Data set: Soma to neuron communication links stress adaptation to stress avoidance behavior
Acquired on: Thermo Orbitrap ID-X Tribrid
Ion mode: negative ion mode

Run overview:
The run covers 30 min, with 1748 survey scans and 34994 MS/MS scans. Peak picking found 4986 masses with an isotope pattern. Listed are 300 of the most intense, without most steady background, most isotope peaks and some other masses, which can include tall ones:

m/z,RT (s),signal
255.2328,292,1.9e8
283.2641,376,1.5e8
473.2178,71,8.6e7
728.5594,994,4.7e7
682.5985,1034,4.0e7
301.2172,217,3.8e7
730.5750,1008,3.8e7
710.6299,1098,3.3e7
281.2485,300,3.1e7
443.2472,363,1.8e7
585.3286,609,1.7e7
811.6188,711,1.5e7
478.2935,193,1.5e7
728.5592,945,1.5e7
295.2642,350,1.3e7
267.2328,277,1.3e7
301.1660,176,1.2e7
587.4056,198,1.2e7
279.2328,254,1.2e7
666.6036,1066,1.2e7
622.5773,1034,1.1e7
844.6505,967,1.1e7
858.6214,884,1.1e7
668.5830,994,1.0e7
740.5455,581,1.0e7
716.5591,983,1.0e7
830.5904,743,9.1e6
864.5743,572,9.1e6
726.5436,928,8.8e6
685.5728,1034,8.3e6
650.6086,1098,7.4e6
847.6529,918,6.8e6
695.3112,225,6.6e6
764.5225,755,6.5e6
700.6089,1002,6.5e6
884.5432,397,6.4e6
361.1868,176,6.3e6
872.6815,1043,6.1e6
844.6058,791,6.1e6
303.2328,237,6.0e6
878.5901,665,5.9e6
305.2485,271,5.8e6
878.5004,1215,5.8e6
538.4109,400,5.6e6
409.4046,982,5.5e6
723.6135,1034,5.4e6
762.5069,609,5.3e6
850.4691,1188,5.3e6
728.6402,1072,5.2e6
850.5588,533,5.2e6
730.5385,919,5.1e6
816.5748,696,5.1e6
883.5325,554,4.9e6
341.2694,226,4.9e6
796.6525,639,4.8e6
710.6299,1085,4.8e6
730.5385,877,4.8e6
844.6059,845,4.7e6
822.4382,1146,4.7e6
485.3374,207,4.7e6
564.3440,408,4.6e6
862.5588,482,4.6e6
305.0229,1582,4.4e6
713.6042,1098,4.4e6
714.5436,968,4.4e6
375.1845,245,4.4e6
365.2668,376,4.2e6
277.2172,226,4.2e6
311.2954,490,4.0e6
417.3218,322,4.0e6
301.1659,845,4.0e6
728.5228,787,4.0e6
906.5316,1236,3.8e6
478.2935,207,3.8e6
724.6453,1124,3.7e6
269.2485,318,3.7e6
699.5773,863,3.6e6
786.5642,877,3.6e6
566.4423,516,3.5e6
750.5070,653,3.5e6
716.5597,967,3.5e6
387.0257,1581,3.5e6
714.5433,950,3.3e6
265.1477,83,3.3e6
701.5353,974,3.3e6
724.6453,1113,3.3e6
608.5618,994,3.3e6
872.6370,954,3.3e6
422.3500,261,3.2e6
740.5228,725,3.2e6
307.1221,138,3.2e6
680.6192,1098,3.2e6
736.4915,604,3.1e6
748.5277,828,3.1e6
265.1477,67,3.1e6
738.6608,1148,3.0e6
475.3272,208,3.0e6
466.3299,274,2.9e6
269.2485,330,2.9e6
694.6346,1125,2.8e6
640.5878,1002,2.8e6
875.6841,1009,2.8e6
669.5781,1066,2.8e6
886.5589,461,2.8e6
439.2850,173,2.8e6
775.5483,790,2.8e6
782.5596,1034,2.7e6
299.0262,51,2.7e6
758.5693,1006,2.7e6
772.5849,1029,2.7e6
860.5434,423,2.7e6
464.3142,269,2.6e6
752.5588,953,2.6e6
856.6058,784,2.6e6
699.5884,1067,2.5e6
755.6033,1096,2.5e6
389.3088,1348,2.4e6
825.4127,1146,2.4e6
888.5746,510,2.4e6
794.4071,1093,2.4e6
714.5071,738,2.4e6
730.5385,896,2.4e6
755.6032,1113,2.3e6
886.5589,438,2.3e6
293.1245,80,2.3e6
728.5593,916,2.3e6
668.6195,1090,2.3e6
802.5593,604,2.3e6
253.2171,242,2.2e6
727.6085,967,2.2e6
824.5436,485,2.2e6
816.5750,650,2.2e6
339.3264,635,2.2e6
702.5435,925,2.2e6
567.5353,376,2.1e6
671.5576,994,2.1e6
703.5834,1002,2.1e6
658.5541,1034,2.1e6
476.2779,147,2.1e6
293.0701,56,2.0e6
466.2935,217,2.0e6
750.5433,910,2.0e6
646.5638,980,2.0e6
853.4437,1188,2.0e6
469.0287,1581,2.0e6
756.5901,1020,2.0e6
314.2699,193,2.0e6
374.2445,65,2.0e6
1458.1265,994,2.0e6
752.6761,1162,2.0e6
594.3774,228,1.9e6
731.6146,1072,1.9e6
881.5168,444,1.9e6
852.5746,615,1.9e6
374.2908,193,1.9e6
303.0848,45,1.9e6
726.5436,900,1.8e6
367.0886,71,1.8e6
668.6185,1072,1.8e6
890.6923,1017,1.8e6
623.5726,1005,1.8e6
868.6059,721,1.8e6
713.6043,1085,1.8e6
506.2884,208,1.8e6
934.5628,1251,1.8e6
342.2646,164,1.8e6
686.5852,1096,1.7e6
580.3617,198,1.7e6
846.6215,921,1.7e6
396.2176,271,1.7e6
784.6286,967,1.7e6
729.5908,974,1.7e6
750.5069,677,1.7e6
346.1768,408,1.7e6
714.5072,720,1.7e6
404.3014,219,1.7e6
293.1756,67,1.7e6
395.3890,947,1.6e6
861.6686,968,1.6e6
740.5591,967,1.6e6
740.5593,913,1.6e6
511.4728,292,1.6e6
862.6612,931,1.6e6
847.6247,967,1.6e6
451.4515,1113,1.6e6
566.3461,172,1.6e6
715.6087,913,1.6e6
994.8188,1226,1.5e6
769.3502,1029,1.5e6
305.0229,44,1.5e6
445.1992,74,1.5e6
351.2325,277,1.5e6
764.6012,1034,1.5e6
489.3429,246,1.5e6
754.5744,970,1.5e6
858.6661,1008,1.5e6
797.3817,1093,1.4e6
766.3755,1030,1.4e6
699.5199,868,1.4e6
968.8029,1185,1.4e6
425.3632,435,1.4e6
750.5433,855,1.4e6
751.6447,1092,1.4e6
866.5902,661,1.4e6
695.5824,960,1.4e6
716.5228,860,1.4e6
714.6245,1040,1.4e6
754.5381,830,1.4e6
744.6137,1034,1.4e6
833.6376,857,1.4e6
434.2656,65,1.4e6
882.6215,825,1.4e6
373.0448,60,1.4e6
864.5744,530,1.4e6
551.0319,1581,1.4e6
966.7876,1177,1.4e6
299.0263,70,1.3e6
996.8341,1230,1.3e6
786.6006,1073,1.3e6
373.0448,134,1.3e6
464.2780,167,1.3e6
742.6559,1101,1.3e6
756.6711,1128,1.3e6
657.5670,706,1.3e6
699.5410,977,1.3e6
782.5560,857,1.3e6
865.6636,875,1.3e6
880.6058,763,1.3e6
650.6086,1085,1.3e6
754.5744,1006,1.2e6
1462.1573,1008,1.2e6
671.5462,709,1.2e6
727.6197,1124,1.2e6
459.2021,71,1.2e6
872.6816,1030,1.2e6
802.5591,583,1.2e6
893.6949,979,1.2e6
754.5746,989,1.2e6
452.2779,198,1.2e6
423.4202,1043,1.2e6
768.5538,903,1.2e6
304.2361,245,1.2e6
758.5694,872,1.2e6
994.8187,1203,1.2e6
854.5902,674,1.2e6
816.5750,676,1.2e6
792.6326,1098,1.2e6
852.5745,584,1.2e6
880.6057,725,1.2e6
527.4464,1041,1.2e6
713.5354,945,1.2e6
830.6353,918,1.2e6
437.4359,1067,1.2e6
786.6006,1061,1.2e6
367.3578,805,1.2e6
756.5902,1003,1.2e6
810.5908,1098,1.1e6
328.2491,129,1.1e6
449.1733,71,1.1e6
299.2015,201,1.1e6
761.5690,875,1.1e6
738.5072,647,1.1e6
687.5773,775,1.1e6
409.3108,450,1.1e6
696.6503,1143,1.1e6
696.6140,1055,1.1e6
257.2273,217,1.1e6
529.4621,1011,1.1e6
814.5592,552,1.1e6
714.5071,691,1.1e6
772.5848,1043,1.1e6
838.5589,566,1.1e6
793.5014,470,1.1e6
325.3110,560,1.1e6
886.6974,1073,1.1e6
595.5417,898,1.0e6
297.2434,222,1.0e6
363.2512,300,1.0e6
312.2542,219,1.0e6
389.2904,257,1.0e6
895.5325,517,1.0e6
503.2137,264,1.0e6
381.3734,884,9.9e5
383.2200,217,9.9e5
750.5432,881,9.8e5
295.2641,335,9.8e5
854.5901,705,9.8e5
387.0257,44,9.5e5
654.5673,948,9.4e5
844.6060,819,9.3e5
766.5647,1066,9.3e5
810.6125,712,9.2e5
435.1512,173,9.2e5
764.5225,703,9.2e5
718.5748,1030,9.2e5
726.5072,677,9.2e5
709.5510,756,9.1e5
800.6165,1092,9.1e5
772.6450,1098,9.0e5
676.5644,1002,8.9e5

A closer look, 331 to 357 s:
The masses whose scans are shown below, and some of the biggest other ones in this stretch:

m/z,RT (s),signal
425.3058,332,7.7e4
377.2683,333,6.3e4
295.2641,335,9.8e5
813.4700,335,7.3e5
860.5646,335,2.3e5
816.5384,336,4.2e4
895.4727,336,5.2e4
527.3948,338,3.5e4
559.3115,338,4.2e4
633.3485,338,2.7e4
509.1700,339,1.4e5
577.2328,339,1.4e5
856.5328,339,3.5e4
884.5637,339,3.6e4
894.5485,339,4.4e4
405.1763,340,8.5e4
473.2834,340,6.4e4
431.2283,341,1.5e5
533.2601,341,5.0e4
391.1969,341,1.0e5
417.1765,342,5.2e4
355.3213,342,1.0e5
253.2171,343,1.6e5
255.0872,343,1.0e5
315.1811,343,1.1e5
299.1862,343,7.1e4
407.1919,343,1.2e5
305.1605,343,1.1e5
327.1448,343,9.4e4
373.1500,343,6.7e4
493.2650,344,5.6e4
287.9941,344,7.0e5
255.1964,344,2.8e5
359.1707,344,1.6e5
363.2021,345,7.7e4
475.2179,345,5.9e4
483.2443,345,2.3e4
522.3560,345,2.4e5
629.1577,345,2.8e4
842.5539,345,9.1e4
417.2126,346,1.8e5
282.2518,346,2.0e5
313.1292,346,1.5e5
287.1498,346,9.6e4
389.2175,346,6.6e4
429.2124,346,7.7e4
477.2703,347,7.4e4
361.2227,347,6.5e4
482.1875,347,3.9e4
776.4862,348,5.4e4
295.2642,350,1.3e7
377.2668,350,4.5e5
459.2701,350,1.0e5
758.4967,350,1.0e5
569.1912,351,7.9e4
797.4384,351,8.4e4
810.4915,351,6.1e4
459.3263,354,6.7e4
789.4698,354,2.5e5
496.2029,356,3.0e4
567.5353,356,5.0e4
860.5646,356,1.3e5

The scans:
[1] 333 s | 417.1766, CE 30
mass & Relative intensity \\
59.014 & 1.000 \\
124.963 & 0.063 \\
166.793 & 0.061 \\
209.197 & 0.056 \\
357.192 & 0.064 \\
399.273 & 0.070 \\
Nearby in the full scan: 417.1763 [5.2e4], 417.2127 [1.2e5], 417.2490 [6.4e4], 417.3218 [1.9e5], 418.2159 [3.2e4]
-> Composition C19H29O10-; not identified further. This scan alone may not settle the call. Confidence 0.96. The spectrum may be mixed.
Annotated peaks: 59.014 = C2H3O2-

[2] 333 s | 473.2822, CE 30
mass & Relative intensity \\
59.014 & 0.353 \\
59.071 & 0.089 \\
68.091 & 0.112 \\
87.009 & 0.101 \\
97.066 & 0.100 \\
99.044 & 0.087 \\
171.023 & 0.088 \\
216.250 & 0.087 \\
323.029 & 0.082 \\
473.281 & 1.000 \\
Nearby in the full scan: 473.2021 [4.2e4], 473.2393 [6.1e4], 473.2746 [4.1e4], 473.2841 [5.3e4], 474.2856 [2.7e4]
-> No confident formula. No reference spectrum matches. The spectrum may be mixed.

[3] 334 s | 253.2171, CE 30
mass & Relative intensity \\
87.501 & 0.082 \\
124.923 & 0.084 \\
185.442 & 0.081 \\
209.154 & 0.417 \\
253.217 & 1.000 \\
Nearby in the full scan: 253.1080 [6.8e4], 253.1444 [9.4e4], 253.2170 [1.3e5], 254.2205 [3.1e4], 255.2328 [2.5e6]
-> Composition C16H29O2-; not identified further. This scan alone may not settle the call. Confidence 0.98. The spectrum may be mixed.
Annotated peaks: 209.154 = C13H21O2- (loss of C3H8); 253.217 = C16H29O2- (precursor)

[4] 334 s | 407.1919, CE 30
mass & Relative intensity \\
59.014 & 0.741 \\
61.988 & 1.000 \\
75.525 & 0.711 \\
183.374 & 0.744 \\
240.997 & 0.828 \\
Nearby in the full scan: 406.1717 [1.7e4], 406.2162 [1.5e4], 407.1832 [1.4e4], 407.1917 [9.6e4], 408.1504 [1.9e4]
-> Best ion formula, uncertain: C18H31O10-. This scan alone may not settle the call. Some main peaks are unassigned, so the spectrum may be mixed.

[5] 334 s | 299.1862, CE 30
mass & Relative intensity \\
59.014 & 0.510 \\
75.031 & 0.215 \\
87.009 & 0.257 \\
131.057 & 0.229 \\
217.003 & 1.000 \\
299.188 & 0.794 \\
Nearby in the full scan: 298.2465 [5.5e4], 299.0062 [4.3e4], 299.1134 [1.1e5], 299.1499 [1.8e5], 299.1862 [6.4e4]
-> Composition C16H27O5-; not identified further. This ion alone may not settle the call. The spectrum may be mixed.

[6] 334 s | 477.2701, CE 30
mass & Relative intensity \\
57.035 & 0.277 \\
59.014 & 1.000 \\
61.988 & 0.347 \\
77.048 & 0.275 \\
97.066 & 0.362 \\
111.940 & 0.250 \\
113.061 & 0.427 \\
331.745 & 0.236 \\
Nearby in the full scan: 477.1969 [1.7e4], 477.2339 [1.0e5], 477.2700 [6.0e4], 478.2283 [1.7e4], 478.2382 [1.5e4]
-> Best ion formula, uncertain: C23H41O10-. This ion alone may not settle the call. Confidence 0.65. The spectrum may be mixed.
Annotated peaks: 57.035 = C3H5O-; 59.014 = C2H3O2-; 97.066 = C6H9O-; 113.061 = C6H9O2-

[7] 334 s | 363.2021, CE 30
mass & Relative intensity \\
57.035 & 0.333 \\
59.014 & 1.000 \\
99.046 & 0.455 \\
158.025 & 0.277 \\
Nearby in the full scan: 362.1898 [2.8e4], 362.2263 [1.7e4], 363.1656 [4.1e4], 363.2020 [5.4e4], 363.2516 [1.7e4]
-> Best ion formula, uncertain: C17H31O8-. Confidence 0.90. The spectrum may be mixed.
Annotated peaks: 57.035 = C3H5O-; 59.014 = C2H3O2-; 99.046 = C5H7O2-

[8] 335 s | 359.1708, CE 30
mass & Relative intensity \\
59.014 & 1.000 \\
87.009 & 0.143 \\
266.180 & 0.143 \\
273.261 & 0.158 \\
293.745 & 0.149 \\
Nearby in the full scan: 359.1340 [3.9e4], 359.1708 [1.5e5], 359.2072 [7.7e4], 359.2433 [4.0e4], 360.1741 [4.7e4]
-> Best ion formula, uncertain: C17H27O8-. Confidence 0.75. The spectrum may be mixed.
Annotated peaks: 59.014 = C2H3O2-; 87.009 = C3H3O3-

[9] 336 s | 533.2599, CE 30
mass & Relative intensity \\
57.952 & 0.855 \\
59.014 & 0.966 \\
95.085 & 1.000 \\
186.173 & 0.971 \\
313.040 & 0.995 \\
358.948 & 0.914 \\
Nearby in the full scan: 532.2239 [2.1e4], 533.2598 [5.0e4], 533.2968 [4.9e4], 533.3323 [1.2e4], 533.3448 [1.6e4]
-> Best ion formula, uncertain: C25H41O12-. This ion alone may not settle the call. Some main peaks are unassigned, so the spectrum may be mixed. The spectrum may be mixed.

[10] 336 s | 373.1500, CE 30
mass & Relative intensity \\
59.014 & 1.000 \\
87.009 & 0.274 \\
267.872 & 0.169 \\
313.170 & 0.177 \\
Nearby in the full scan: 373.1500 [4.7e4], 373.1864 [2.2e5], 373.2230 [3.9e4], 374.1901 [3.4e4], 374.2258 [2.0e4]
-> Composition C17H25O9-; not identified further. This scan alone may not settle the call. Confidence 0.94. The spectrum may be mixed.
Annotated peaks: 59.014 = C2H3O2-; 87.009 = C3H3O3-

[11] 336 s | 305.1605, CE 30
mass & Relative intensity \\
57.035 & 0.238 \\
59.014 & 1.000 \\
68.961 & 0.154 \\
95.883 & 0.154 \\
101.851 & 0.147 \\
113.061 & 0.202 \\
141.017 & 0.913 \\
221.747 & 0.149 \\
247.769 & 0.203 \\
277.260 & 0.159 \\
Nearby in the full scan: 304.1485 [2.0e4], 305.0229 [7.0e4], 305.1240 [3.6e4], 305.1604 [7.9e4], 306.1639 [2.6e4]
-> Composition C14H25O7-; not identified further. This ion alone may not settle the call. Some main peaks are unassigned, so the spectrum may be mixed. The spectrum may be mixed.

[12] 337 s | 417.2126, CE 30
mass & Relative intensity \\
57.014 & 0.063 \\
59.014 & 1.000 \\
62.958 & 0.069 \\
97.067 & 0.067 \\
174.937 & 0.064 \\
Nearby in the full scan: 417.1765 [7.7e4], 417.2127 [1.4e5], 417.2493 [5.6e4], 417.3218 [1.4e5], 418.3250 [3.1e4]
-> Best ion formula, uncertain: C20H33O9-. Confidence 0.65. The spectrum may be mixed.
Annotated peaks: 59.014 = C2H3O2-; 97.067 = C6H9O-

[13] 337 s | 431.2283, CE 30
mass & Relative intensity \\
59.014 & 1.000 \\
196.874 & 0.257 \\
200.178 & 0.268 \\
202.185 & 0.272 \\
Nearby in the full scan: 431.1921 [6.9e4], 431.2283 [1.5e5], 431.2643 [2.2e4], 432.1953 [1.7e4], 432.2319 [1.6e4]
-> Composition C21H35O9-; not identified further. This scan alone may not settle the call. Confidence 0.98.
Annotated peaks: 59.014 = C2H3O2-

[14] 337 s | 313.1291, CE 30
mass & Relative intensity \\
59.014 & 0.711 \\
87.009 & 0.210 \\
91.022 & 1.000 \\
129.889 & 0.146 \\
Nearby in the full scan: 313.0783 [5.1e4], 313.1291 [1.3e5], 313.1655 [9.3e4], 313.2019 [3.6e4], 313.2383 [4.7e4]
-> Composition C15H21O7-; not identified further. This ion alone may not settle the call. The spectrum may be mixed.

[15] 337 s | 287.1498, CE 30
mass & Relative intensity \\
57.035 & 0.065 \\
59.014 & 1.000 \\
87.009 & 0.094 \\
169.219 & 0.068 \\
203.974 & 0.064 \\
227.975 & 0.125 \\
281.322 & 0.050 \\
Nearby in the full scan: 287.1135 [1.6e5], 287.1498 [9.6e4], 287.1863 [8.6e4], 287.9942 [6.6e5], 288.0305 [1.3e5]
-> Best ion formula, uncertain: C14H23O6-. Confidence 0.62. The spectrum may be mixed.
Annotated peaks: 57.035 = C3H5O-; 59.014 = C2H3O2-; 87.009 = C3H3O3-

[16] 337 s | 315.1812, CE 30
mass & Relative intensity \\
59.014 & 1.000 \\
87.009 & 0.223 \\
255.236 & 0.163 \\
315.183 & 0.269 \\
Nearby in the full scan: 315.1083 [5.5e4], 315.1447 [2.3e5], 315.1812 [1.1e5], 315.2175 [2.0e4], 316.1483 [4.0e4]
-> Best ion formula, uncertain: C16H27O6-. Confidence 0.66. The spectrum may be mixed.
Annotated peaks: 59.014 = C2H3O2-; 87.009 = C3H3O3-; 315.183 = C16H27O6- (precursor)

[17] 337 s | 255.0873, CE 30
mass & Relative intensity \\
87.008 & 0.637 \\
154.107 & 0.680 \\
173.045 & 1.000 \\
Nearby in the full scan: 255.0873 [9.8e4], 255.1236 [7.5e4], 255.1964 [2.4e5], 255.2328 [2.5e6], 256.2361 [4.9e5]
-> Best ion formula, uncertain: C12H15O6-. Confidence 0.55. The spectrum may be mixed.
Annotated peaks: 87.008 = C3H3O3- (loss of C9H12O3); 173.045 = C7H9O5- (loss of C5H6O)

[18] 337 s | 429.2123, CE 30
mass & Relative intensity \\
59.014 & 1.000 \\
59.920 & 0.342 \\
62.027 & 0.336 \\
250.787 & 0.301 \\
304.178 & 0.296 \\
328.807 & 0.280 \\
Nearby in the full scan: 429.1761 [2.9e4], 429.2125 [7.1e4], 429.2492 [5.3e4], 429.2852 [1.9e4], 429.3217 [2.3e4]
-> Best ion formula, uncertain: C21H33O9-. This scan alone may not settle the call. Some main peaks are unassigned, so the spectrum may be mixed. The spectrum may be mixed.

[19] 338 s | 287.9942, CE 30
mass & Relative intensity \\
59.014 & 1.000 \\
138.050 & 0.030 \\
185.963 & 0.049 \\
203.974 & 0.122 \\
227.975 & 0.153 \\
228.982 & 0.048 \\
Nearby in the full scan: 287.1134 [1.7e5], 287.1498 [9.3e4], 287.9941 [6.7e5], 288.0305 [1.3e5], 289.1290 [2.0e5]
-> Ranked ion formulas (unconfirmed): C8H8N3O5P2- 0.75. If right, neutral C8H9N3O5P2, [M-H]-. If C8H8N3O5P2-: assigned ions: 203.974 C4H4N3O3P2-, 59.014 C2H3O2-. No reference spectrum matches.

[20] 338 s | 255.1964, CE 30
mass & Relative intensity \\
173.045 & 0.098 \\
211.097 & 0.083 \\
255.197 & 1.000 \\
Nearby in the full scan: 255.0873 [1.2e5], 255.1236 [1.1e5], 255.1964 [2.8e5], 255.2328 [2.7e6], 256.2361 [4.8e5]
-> Best ion formula, uncertain: C15H27O3-. This scan alone may not settle the call. The spectrum may be mixed.

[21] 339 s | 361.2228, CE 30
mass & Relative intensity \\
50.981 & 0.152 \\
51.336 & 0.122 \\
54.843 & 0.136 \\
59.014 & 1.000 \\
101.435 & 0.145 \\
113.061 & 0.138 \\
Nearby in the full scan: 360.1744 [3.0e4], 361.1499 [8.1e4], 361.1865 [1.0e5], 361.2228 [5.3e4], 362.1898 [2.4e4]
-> Best ion formula, uncertain: C18H33O7-. Confidence 0.85. The spectrum may be mixed.
Annotated peaks: 59.014 = C2H3O2-; 113.061 = C6H9O2-

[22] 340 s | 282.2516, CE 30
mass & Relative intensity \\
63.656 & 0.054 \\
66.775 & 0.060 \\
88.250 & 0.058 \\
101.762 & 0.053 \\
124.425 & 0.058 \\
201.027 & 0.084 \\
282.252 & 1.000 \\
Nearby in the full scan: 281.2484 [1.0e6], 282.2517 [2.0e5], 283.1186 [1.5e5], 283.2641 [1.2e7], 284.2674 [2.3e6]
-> Best ion formula, uncertain: C18H33O2-. What was isolated is the M+1 isotope of that ion.

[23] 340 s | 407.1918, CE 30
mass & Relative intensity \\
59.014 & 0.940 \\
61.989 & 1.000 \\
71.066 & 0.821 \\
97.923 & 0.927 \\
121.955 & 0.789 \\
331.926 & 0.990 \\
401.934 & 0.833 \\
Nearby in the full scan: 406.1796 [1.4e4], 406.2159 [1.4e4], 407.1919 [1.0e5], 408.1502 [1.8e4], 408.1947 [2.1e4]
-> Best ion formula, uncertain: C18H31O10-. This scan alone may not settle the call. Some main peaks are unassigned, so the spectrum may be mixed.

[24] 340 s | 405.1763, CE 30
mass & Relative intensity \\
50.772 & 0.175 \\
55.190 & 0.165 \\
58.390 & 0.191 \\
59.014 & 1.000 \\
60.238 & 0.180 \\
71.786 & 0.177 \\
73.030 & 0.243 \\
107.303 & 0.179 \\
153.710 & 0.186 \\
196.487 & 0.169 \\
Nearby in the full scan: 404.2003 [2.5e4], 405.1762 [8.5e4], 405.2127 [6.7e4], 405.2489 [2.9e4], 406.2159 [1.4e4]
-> Composition C18H29O10-; not identified further. Some main peaks are unassigned, so the spectrum may be mixed. The spectrum may be mixed.

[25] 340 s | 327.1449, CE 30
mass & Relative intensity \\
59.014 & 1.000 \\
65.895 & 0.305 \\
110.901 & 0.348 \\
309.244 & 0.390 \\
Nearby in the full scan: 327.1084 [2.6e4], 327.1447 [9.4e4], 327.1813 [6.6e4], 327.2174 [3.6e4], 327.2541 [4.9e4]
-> Composition C16H23O7-; not identified further. This scan alone may not settle the call. The spectrum may be mixed.

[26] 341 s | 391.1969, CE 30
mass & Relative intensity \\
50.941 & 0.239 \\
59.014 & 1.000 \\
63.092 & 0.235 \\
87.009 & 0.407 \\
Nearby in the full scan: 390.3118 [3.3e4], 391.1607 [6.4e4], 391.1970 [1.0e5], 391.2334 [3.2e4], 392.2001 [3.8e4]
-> Composition C18H31O9-; not identified further. Confidence 0.92.
Annotated peaks: 59.014 = C2H3O2-; 87.009 = C3H3O3-

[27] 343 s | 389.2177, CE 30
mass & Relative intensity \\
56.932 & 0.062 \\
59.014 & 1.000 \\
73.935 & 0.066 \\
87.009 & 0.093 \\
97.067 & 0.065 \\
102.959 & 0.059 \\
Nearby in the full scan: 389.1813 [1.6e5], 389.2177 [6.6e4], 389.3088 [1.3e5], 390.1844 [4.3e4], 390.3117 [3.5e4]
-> Composition C19H33O8-; not identified further. Confidence 0.92.
Annotated peaks: 59.014 = C2H3O2-; 87.009 = C3H3O3-

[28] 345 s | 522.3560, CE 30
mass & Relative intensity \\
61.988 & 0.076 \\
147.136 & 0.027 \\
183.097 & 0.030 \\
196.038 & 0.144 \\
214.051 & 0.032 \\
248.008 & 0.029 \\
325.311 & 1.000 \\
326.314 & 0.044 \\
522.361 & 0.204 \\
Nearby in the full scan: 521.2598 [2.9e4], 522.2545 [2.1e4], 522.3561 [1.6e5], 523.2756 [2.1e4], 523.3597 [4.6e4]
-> [M-H]- of LPE 21:0, C26H54NO7P (rule-based lipid annotation).
Annotated peaks: 196.038 = C5H11NO5P-; 325.311 = C21H41O2- (loss of C5H12NO5P); 522.361 = C26H53NO7P- (precursor)

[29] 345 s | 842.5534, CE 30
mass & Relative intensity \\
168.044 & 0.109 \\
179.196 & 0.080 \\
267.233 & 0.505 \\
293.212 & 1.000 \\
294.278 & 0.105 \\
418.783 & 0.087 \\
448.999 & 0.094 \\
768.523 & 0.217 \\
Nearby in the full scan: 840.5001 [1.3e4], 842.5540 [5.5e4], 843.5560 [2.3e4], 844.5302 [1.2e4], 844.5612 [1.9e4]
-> Composition C45H81NO11P-; not identified further. Confidence 0.91. Likely class: Glycerophospholipids.
Annotated peaks: 168.044 = C4H11NO4P-; 267.233 = C17H31O2-; 293.212 = C18H29O3-

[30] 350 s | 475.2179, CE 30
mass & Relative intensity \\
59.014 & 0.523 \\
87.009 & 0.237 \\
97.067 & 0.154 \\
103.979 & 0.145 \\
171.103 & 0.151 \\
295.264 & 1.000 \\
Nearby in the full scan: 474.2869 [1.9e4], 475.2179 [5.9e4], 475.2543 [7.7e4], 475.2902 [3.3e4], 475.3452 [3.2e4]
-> Composition C22H35O11-; not identified further. This ion alone may not settle the call. Confidence 0.90.
Annotated peaks: 59.014 = C2H3O2-; 87.009 = C3H3O3-; 97.067 = C6H9O-; 171.103 = C9H15O3-

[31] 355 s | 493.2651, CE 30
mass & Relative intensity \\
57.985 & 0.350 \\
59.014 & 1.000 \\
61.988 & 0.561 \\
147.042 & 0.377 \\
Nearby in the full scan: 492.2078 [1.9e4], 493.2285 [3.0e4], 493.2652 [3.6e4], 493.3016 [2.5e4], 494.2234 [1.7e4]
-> Best ion formula, uncertain: C23H41O11-. This ion alone may not settle the call. Some main peaks are unassigned, so the spectrum may be mixed. The spectrum may be mixed.

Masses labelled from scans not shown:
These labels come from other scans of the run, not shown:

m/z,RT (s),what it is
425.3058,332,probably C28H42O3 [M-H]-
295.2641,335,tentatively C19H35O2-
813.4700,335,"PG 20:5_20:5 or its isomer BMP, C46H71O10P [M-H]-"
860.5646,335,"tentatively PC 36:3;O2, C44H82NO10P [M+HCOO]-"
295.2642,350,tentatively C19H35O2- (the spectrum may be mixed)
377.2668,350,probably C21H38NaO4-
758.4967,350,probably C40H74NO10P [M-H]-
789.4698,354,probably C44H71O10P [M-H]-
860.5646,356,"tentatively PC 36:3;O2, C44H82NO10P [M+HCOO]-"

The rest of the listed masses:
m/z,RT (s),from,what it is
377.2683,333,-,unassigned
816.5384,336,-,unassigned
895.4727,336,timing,probably [M-H+CH3COONa]- of the molecule that gives 813.4700 (PG 20:5_20:5 or its isomer BMP)
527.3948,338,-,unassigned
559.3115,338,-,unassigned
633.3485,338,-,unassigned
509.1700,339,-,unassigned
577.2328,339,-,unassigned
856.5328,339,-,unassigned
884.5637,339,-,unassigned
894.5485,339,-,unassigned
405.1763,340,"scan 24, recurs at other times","probably C18H29O10- (the spectrum may be mixed) (perhaps background, or a peak's tail)"
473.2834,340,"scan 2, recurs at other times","unassigned (perhaps background, or a peak's tail)"
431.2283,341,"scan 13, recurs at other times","probably C21H35O9- (perhaps background, or a peak's tail)"
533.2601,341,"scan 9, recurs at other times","tentatively C25H41O12- (the spectrum may be mixed) (perhaps background, or a peak's tail)"
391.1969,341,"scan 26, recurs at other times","C18H31O9- (perhaps background, or a peak's tail)"
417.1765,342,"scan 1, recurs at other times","probably C19H29O10- (the spectrum may be mixed) (perhaps background, or a peak's tail)"
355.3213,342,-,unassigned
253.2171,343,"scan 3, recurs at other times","probably C16H29O2- (the spectrum may be mixed) (perhaps background, or a peak's tail)"
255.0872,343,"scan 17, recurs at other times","tentatively C12H15O6- (the spectrum may be mixed) (perhaps background, or a peak's tail)"
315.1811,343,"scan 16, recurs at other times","tentatively C16H27O6- (the spectrum may be mixed) (perhaps background, or a peak's tail)"
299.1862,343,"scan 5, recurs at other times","probably C16H27O5- (the spectrum may be mixed) (perhaps background, or a peak's tail)"
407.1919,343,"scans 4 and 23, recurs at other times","tentatively C18H31O10- (the spectrum may be mixed) (perhaps background, or a peak's tail)"
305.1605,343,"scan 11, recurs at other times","probably C14H25O7- (the spectrum may be mixed) (perhaps background, or a peak's tail)"
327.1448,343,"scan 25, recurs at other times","probably C16H23O7- (the spectrum may be mixed) (perhaps background, or a peak's tail)"
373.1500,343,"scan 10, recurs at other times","probably C17H25O9- (the spectrum may be mixed) (perhaps background, or a peak's tail)"
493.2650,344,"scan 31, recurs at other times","tentatively C23H41O11- (the spectrum may be mixed) (perhaps background, or a peak's tail)"
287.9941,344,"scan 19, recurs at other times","unassigned (perhaps background, or a peak's tail)"
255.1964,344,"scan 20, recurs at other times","tentatively C15H27O3- (the spectrum may be mixed) (perhaps background, or a peak's tail)"
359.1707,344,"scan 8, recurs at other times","tentatively C17H27O8- (the spectrum may be mixed) (perhaps background, or a peak's tail)"
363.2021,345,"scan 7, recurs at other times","tentatively C17H31O8- (the spectrum may be mixed) (perhaps background, or a peak's tail)"
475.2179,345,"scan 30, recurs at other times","probably C22H35O11- (perhaps background, or a peak's tail)"
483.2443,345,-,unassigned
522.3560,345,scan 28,"LPE 21:0, C26H54NO7P [M-H]-"
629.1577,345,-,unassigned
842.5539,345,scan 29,C45H81NO11P-
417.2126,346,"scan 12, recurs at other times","tentatively C20H33O9- (the spectrum may be mixed) (perhaps background, or a peak's tail)"
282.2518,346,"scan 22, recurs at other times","perhaps an isotope peak of C18H33O2- (perhaps background, or a peak's tail)"
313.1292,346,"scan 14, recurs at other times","probably C15H21O7- (the spectrum may be mixed) (perhaps background, or a peak's tail)"
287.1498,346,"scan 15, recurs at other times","tentatively C14H23O6- (the spectrum may be mixed) (perhaps background, or a peak's tail)"
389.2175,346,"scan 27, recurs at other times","C19H33O8- (perhaps background, or a peak's tail)"
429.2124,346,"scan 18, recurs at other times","tentatively C21H33O9- (the spectrum may be mixed) (perhaps background, or a peak's tail)"
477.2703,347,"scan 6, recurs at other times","tentatively C23H41O10- (the spectrum may be mixed) (perhaps background, or a peak's tail)"
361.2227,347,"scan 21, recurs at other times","tentatively C18H33O7- (the spectrum may be mixed) (perhaps background, or a peak's tail)"
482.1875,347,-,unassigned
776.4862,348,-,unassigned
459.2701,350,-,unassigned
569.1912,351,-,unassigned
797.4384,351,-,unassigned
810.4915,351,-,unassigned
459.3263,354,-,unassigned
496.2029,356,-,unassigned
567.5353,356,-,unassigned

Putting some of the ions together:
- At 335 s, 2 masses probably come from one molecule, PG 20:5_20:5 or its isomer BMP (C46H71O10P): 813.4700 [M-H]- and 895.4727 [M-H+CH3COONa]-.